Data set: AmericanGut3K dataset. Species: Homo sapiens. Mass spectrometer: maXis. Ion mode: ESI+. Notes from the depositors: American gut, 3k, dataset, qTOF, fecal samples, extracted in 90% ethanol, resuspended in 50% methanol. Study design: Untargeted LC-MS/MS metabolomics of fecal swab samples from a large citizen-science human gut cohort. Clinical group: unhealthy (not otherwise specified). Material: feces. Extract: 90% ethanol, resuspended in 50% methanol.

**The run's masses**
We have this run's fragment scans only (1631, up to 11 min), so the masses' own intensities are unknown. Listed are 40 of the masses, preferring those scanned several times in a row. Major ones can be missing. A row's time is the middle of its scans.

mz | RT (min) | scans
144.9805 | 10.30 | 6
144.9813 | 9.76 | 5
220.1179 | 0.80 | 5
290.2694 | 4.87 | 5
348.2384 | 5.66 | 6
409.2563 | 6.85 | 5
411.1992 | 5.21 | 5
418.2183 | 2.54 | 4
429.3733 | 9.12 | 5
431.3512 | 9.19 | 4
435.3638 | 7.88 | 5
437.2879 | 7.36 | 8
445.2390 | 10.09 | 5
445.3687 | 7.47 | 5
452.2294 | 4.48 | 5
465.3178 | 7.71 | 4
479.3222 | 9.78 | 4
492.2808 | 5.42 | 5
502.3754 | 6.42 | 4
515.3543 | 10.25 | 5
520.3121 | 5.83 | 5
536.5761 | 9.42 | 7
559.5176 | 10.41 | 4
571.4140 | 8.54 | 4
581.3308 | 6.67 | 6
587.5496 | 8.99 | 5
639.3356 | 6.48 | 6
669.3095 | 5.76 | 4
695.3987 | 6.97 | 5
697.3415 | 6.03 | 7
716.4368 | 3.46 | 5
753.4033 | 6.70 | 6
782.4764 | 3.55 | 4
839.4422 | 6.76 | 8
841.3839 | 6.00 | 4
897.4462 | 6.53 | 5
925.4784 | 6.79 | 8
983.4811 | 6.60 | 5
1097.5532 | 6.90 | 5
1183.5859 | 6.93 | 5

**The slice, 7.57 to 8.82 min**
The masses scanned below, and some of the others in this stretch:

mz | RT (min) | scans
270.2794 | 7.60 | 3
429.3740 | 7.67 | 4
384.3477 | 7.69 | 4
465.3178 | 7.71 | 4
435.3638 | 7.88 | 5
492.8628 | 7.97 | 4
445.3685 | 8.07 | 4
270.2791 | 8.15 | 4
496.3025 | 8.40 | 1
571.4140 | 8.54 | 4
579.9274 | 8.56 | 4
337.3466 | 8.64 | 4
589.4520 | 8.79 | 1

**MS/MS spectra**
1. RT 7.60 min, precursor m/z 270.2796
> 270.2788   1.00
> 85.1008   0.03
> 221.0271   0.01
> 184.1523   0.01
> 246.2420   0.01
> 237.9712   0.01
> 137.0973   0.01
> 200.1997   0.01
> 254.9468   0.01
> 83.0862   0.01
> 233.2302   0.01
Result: Tentative composition C17H36NO+.

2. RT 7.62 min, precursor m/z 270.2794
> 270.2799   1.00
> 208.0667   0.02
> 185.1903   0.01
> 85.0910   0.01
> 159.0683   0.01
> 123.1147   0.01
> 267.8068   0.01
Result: Tentative composition C17H36NO+. A better scan would help confirm this.

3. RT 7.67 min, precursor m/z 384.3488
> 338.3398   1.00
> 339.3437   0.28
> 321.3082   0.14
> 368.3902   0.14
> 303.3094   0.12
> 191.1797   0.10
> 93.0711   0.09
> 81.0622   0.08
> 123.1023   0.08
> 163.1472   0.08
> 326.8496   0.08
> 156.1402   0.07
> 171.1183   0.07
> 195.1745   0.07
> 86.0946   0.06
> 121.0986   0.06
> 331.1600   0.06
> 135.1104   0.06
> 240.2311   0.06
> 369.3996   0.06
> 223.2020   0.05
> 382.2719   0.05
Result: C23H46NO3+; most likely C23H45NO3 as [M+H]+. No structure assigned. A better scan would help confirm this. Estimated probability 0.75.
Peak formulas, by exact mass: 338.3398 = C22H44NO+ (CH2O2 lost); 240.2311 = C15H30NO+; 195.1745 = C13H23O+; 191.1797 = C14H23+; 163.1472 = C12H19+

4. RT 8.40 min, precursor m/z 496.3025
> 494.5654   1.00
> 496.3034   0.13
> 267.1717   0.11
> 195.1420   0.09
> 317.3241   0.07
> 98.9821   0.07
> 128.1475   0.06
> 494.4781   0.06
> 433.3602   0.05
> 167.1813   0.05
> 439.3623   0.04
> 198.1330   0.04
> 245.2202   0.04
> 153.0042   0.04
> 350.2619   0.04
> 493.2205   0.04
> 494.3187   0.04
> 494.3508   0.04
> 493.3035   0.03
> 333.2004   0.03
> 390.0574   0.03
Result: Tentative composition C28H43NNaO5+. Another ion of the same compound would help confirm this.

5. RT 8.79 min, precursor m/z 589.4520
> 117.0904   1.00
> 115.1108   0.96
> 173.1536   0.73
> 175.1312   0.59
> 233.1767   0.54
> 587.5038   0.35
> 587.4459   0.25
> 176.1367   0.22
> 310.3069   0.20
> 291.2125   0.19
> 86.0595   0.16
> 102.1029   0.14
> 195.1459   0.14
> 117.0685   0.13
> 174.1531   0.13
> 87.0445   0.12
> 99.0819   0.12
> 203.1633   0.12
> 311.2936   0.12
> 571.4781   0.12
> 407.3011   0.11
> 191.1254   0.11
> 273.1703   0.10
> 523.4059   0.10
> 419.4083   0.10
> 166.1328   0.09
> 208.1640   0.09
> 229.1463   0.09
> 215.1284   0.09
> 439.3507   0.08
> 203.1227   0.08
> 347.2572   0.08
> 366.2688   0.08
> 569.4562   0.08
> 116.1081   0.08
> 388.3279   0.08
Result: Fragments with one fitting formula: 173.1536 C10H21O2+, 102.1029 C4H12N3+, 87.0445 C4H7O2+, 86.0595 C4H8NO+. Formula: undetermined. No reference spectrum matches.

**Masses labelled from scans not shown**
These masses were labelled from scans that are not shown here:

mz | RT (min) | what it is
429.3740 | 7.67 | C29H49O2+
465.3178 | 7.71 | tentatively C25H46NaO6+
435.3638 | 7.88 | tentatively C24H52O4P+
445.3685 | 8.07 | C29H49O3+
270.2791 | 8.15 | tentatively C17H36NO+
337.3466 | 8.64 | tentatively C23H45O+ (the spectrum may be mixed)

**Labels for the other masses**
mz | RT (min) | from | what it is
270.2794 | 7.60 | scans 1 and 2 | tentatively C17H36NO+
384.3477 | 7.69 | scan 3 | probably C23H45NO3 [M+H]+
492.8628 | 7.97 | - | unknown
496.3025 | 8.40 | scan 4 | tentatively C28H43NNaO5+
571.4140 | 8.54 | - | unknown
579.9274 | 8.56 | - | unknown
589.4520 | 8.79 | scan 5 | unknown